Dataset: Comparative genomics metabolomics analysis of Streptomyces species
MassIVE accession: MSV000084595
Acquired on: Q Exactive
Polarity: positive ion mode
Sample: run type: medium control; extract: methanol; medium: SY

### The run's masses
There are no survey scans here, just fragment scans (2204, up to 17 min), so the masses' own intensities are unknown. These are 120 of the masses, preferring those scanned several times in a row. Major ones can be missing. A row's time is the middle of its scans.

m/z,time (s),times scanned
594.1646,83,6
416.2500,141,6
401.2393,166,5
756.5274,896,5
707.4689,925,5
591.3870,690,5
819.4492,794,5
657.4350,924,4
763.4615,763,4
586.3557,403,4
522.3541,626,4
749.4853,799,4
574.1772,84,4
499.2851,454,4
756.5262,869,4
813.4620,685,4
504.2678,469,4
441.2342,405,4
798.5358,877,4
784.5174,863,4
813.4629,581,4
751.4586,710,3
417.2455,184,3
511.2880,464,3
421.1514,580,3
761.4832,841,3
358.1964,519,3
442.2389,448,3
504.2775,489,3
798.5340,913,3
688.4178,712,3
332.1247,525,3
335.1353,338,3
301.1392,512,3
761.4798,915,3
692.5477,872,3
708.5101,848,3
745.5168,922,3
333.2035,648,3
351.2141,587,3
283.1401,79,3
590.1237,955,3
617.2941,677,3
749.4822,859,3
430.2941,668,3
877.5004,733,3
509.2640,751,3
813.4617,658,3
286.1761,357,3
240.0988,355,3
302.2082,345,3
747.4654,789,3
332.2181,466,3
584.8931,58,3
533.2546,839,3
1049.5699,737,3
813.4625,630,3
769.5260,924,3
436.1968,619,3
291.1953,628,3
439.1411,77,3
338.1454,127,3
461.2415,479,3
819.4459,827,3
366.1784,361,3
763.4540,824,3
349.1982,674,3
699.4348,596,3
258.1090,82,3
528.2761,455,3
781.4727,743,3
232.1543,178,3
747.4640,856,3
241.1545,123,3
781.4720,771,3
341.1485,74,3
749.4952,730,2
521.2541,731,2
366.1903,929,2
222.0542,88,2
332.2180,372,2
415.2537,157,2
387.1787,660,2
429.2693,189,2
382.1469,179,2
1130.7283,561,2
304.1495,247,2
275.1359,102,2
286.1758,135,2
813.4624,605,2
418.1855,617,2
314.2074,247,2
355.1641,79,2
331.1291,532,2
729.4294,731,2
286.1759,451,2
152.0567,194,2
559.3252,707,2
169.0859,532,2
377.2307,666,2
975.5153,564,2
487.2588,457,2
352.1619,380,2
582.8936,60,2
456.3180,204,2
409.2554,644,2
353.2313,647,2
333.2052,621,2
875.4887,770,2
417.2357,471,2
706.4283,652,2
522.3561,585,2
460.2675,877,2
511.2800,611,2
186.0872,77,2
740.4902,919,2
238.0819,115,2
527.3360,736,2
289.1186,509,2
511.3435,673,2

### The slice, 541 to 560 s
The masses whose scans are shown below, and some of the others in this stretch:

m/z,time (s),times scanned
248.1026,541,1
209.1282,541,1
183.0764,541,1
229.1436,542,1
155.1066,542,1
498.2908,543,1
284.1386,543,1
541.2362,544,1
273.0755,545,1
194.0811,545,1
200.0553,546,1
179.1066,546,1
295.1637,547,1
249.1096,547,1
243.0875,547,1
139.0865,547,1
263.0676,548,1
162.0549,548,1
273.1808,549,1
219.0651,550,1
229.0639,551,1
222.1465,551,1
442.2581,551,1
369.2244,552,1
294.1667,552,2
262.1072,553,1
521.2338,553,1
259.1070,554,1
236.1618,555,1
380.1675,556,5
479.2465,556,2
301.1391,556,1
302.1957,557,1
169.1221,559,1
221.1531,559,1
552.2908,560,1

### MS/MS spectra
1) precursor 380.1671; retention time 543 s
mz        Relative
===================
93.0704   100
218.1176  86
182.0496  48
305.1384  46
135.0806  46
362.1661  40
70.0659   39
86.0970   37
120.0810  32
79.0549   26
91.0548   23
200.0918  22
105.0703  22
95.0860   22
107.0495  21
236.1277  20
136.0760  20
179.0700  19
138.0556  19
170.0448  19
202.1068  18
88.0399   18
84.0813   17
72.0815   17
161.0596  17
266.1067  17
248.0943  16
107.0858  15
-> Fragments with one fitting formula: 138.0556 C7H8NO2+, 136.0760 C8H10NO+, 135.0806 C9H11O+, 120.0810 C8H10N+, 107.0858 C8H11+, 107.0495 C7H7O+, 105.0703 C8H9+, 95.0860 C7H11+, 93.0704 C7H9+, 91.0548 C7H7+, 88.0399 C3H6NO2+, 86.0970 C5H12N+, 84.0813 C5H10N+, 79.0549 C6H7+, 72.0815 C4H10N+, 70.0659 C4H8N+.

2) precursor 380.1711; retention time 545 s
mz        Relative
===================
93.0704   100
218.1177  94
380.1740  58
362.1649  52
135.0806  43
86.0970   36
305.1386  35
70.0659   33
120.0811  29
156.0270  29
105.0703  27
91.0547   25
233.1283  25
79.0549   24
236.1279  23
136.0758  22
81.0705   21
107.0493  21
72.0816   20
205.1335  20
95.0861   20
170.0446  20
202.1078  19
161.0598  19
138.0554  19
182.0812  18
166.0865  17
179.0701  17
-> Fragments with one fitting formula: 138.0554 C7H8NO2+, 136.0758 C8H10NO+, 135.0806 C9H11O+, 120.0811 C8H10N+, 107.0493 C7H7O+, 105.0703 C8H9+, 95.0861 C7H11+, 93.0704 C7H9+, 91.0547 C7H7+, 86.0970 C5H12N+, 81.0705 C6H9+, 79.0549 C6H7+, 70.0659 C4H8N+.

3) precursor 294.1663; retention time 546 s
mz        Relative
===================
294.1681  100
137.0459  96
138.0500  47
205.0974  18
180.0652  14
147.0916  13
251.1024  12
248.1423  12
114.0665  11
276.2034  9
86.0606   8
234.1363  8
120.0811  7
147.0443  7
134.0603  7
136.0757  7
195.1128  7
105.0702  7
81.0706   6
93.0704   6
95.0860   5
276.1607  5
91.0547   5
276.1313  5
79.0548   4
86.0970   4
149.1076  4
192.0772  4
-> Fragments with one fitting formula: 137.0459 C5H5N4O+, 114.0665 C4H8N3O+, 95.0860 C7H11+, 93.0704 C7H9+, 91.0547 C7H7+, 86.0606 C4H8NO+, 81.0706 C6H9+.

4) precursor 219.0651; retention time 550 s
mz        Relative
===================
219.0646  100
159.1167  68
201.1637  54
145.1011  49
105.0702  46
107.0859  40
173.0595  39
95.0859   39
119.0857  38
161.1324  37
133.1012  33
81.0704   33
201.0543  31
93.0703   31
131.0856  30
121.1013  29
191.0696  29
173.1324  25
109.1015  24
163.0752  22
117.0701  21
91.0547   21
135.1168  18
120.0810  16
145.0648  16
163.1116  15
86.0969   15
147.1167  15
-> Precursor loses H2O to 201.0543, CO to 191.0696, CH2O2 to 173.0595, C2H2O3 to 145.0648. Fragments with one fitting formula: 131.0856 C10H11+, 117.0701 C9H9+, 107.0859 C8H11+, 105.0702 C8H9+, 95.0859 C7H11+, 93.0703 C7H9+, 91.0547 C7H7+, 86.0969 C5H12N+, 81.0704 C6H9+.

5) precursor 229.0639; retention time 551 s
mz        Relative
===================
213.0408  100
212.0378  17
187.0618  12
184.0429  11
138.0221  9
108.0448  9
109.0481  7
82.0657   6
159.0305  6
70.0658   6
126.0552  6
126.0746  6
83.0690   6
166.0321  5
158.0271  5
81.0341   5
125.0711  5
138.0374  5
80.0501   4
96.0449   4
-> Ion formula C9H13N2O3S+; adduct and structure open. A better scan would help confirm this. Some main peaks are unassigned, so the spectrum may be mixed.

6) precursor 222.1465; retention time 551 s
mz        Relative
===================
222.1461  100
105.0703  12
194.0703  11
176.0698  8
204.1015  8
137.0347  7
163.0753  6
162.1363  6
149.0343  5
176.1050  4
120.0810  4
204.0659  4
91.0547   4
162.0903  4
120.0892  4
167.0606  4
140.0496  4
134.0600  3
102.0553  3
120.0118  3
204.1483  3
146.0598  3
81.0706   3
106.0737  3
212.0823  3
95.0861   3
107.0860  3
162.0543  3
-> Ion formula C11H21NNaO2+; adduct and structure open. Another ion of the same compound would help confirm this.

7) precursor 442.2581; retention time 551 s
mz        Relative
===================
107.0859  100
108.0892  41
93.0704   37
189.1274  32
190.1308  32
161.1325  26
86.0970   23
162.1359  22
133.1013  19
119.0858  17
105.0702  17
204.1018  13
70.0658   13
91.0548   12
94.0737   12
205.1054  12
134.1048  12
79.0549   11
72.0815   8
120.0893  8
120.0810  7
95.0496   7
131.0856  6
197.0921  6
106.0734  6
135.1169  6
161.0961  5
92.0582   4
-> Fragments with one fitting formula: 161.1325 C12H17+, 135.1169 C10H15+, 133.1013 C10H13+, 131.0856 C10H11+, 120.0810 C8H10N+, 119.0858 C9H11+, 107.0859 C8H11+, 105.0702 C8H9+, 95.0496 C6H7O+, 93.0704 C7H9+, 91.0548 C7H7+, 86.0970 C5H12N+, 79.0549 C6H7+, 72.0815 C4H10N+, 70.0658 C4H8N+.

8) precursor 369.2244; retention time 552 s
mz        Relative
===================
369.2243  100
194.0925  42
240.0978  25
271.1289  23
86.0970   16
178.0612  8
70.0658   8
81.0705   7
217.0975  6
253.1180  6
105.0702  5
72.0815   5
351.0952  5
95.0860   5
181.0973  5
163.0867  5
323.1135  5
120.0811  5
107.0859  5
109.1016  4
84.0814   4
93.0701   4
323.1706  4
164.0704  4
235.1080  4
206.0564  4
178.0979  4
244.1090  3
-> Fragments with one fitting formula: 120.0811 C8H10N+, 109.1016 C8H13+, 107.0859 C8H11+, 105.0702 C8H9+, 95.0860 C7H11+, 93.0701 C7H9+, 86.0970 C5H12N+, 84.0814 C5H10N+, 81.0705 C6H9+, 72.0815 C4H10N+, 70.0658 C4H8N+.

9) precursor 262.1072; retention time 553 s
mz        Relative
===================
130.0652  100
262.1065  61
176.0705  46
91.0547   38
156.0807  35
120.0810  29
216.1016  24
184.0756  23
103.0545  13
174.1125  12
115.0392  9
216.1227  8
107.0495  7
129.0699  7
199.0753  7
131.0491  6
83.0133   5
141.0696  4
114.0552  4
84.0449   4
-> Ion formula C14H16NO4+; adduct and structure open.
Fragment ions:
- 83.0133: C4H3O2+
- 84.0449: C4H6NO+
- 91.0547: C7H7+
- 103.0545: C8H7+
- 107.0495: C7H7O+
- 114.0552: C5H8NO2+
- 115.0392: C5H7O3+
- 120.0810: C8H10N+
- 129.0699: C10H9+
- 130.0652: C9H8N+
- 131.0491: C9H7O+
- 141.0696: C11H9+
- 156.0807: C11H10N+
- 176.0705: C10H10NO2+
- 184.0756: C12H10NO+
- 199.0753: C13H11O2+
- 216.1016: C13H14NO2+
- 262.1065: C14H16NO4+ precursor

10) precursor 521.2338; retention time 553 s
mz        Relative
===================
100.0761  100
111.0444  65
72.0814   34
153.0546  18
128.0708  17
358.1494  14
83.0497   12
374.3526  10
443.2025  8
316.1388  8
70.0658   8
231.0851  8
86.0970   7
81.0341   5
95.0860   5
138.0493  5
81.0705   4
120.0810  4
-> Likely formula C22H36N2O12 ([M+H]+, ion C22H37N2O12+).
Fragment ions:
- 70.0658: C4H8N+
- 72.0814: C4H10N+
- 81.0341: C5H5O+
- 81.0705: C6H9+
- 83.0497: C5H7O+
- 86.0970: C5H12N+
- 95.0860: C7H11+
- 100.0761: C5H10NO+
- 111.0444: C6H7O2+
- 120.0810: C8H10N+
- 128.0708: C6H10NO2+
- 153.0546: C8H9O3+
- 316.1388: C14H22NO7+
- 358.1494: C16H24NO8+
- 443.2025: C20H31N2O9+

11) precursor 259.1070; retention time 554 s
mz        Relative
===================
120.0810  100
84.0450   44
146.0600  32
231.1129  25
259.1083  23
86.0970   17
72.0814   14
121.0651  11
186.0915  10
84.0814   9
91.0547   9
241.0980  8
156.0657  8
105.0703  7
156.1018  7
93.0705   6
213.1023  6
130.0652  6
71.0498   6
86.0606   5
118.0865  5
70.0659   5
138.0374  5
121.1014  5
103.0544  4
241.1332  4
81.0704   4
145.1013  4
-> Best ion formula, uncertain: C14H15N2O3+.
Fragment ions:
- 70.0659: C4H8N+
- 71.0498: C4H7O+
- 72.0814: C4H10N+
- 81.0704: C6H9+
- 84.0450: C4H6NO+
- 84.0814: C5H10N+
- 86.0606: C4H8NO+
- 91.0547: C7H7+
- 93.0705: C7H9+
- 103.0544: C8H7+
- 105.0703: C8H9+
- 120.0810: C8H10N+
- 121.0651: C8H9O+
- 130.0652: C9H8N+
- 145.1013: C11H13+
- 146.0600: C9H8NO+
- 156.0657: C7H10NO3+
- 186.0915: C12H12NO+
- 213.1023: C13H13N2O+
- 231.1129: C13H15N2O2+
- 241.0980: C14H13N2O2+
- 259.1083: C14H15N2O3+ precursor

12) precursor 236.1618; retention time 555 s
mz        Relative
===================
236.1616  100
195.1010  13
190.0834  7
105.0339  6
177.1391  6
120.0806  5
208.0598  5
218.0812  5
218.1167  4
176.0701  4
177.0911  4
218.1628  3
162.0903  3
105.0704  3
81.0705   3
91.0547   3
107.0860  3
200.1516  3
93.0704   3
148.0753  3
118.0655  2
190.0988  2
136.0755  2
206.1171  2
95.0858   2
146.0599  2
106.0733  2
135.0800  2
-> Fragments with one fitting formula: 95.0858 C7H11+, 81.0705 C6H9+.

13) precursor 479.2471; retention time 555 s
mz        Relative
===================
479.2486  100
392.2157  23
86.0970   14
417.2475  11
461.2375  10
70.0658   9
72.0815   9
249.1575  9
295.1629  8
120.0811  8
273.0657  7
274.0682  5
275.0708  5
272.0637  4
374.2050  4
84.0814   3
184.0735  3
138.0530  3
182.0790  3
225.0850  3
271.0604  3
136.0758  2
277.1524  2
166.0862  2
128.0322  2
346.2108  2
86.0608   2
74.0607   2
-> Formula candidates: C21H36N4NaO7+ 0.23. Precursor loses H2O to 461.2375. Fragments with one fitting formula: 136.0758 C8H10NO+, 120.0811 C8H10N+, 86.0970 C5H12N+, 86.0608 C4H8NO+, 84.0814 C5H10N+, 74.0607 C3H8NO+, 72.0815 C4H10N+, 70.0658 C4H8N+.

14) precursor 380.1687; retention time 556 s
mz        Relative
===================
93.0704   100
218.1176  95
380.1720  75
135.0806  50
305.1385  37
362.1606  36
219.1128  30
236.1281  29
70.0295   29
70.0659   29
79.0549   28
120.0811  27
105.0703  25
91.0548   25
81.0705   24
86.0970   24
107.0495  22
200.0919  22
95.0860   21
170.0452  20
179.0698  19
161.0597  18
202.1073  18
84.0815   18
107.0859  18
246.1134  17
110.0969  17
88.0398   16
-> Best ion formula, uncertain: C19H26NO7+. A better scan would help confirm this.
Fragment ions:
- 70.0295: C3H4NO+
- 70.0659: C4H8N+
- 79.0549: C6H7+
- 81.0705: C6H9+
- 84.0815: C5H10N+
- 86.0970: C5H12N+
- 88.0398: C3H6NO2+
- 91.0548: C7H7+
- 93.0704: C7H9+
- 95.0860: C7H11+
- 105.0703: C8H9+
- 107.0495: C7H7O+
- 107.0859: C8H11+
- 110.0969: C7H12N+
- 120.0811: C8H10N+
- 135.0806: C9H11O+
- 161.0597: C10H9O2+
- 170.0452: C7H8NO4+
- 179.0698: C10H11O3+
- 200.0919: C9H14NO4+
- 202.1073: C9H16NO4+
- 218.1176: C13H16NO2+
- 236.1281: C13H18NO3+
- 246.1134: C14H16NO3+
- 305.1385: C17H21O5+
- 362.1606: C19H24NO6+
- 380.1720: C19H26NO7+ precursor

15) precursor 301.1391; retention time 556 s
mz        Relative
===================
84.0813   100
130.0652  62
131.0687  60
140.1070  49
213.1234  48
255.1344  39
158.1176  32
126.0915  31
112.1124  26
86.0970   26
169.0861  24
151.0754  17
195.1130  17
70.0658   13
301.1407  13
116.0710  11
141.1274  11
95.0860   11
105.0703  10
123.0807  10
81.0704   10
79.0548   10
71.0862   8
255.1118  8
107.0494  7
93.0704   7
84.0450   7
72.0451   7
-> Best ion formula, uncertain: C13H21N2O6+. Class: Carboxylic acids and derivatives.
Fragment ions:
- 70.0658: C4H8N+
- 71.0862: C5H11+
- 72.0451: C3H6NO+
- 79.0548: C6H7+
- 81.0704: C6H9+
- 84.0450: C4H6NO+
- 84.0813: C5H10N+
- 86.0970: C5H12N+
- 93.0704: C7H9+
- 95.0860: C7H11+
- 105.0703: C8H9+
- 107.0494: C7H7O+
- 112.1124: C7H14N+
- 116.0710: C5H10NO2+
- 123.0807: C8H11O+
- 126.0915: C7H12NO+
- 130.0652: C9H8N+
- 140.1070: C8H14NO+
- 141.1274: C9H17O+
- 151.0754: C9H11O2+
- 158.1176: C8H16NO2+
- 169.0861: C9H13O3+
- 195.1130: C10H15N2O2+
- 213.1234: C10H17N2O3+
- 255.1344: C12H19N2O4+
- 301.1407: C13H21N2O6+ precursor

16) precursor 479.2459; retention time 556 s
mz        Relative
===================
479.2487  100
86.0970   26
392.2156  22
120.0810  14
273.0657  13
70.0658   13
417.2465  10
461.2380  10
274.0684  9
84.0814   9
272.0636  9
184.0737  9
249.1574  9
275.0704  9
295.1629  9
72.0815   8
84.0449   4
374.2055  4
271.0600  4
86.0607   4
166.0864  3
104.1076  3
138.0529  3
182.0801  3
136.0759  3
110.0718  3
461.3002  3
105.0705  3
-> Formula candidates: C18H35N6O9+ 0.31. Fragments with one fitting formula: 136.0759 C8H10NO+, 120.0810 C8H10N+, 110.0718 C5H8N3+, 105.0705 C8H9+, 104.1076 C5H14NO+, 86.0970 C5H12N+, 86.0607 C4H8NO+, 84.0814 C5H10N+, 84.0449 C4H6NO+, 72.0815 C4H10N+, 70.0658 C4H8N+.

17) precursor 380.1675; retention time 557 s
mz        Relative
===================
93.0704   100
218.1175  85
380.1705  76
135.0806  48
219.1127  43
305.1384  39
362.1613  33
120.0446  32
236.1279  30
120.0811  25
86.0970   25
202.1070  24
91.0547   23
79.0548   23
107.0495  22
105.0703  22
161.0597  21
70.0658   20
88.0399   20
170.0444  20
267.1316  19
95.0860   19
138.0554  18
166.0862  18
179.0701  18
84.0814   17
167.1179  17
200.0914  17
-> Formula candidates: C17H27NNaO7+ 0.15. Fragments with one fitting formula: 167.1179 C9H15N2O+, 138.0554 C7H8NO2+, 135.0806 C9H11O+, 120.0811 C8H10N+, 107.0495 C7H7O+, 105.0703 C8H9+, 95.0860 C7H11+, 93.0704 C7H9+, 91.0547 C7H7+, 88.0399 C3H6NO2+, 86.0970 C5H12N+, 84.0814 C5H10N+, 79.0548 C6H7+, 70.0658 C4H8N+.

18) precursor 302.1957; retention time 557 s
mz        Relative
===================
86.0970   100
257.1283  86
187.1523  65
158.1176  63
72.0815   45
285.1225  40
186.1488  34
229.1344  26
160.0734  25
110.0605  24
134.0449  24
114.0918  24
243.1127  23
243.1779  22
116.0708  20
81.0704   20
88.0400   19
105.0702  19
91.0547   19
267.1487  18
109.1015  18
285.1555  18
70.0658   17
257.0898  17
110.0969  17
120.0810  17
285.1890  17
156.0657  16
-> Best ion formula, uncertain: C15H28NO5+.
Fragment ions:
- 81.0704: C6H9+
- 91.0547: C7H7+
- 105.0702: C8H9+
- 109.1015: C8H13+
- 156.0657: C7H10NO3+
- 158.1176: C8H16NO2+
- 186.1488: C10H20NO2+

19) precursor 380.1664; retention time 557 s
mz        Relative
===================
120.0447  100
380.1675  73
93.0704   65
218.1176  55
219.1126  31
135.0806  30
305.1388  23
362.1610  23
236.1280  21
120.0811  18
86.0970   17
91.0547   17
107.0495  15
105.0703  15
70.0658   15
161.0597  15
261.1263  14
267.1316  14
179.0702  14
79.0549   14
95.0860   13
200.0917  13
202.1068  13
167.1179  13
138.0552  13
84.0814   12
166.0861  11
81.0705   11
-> Fragments with one fitting formula: 167.1179 C9H15N2O+, 138.0552 C7H8NO2+, 135.0806 C9H11O+, 120.0811 C8H10N+, 107.0495 C7H7O+, 105.0703 C8H9+, 95.0860 C7H11+, 93.0704 C7H9+, 91.0547 C7H7+, 86.0970 C5H12N+, 84.0814 C5H10N+, 81.0705 C6H9+, 79.0549 C6H7+, 70.0658 C4H8N+.

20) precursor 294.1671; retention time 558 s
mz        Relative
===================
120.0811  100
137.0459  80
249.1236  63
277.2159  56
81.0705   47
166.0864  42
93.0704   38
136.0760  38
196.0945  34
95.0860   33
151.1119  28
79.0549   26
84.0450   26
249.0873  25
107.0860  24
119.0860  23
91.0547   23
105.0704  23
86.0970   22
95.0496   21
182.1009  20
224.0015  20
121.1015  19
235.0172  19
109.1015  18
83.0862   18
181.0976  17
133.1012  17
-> Fragments with one fitting formula: 151.1119 C10H15O+, 137.0459 C5H5N4O+, 121.1015 C9H13+, 109.1015 C8H13+, 107.0860 C8H11+, 95.0860 C7H11+, 95.0496 C6H7O+, 93.0704 C7H9+, 91.0547 C7H7+, 86.0970 C5H12N+, 84.0450 C4H6NO+, 83.0862 C6H11+, 81.0705 C6H9+, 79.0549 C6H7+.

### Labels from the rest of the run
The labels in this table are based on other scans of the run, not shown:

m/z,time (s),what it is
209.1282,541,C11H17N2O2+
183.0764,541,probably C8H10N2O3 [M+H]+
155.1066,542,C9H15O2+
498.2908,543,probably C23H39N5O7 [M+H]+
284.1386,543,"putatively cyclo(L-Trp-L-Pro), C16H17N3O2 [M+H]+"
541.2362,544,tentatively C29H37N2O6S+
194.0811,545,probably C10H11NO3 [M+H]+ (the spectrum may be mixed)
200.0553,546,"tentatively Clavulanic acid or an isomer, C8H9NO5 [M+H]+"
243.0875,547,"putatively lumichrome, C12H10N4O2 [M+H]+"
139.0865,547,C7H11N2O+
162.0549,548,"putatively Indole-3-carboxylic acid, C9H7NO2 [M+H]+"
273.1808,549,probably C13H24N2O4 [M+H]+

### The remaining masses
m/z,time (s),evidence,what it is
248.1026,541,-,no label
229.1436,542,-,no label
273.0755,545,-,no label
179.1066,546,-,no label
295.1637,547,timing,probably [M+Na]+ of the molecule that gives 273.1808 (C13H24N2O4)
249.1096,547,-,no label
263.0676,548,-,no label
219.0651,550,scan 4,no label
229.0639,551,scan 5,probably C9H13N2O3S+ (the spectrum may be mixed)
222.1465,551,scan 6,probably C11H21NNaO2+
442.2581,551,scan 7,no label
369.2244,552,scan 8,no label
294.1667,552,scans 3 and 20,no label
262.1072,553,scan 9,C14H16NO4+
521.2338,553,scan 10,probably C22H36N2O12 [M+H]+
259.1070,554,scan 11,tentatively C14H15N2O3+
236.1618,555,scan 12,no label
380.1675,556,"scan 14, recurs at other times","tentatively C19H26NO7+ (perhaps background, or a peak's tail)"
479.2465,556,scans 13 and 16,no label
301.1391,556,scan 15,tentatively C13H21N2O6+
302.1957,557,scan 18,tentatively C15H28NO5+
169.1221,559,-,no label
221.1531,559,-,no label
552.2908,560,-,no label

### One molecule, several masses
- At 549 s, 2 masses probably come from one molecule, C13H24N2O4: 273.1808 [M+H]+ and 295.1637 [M+Na]+.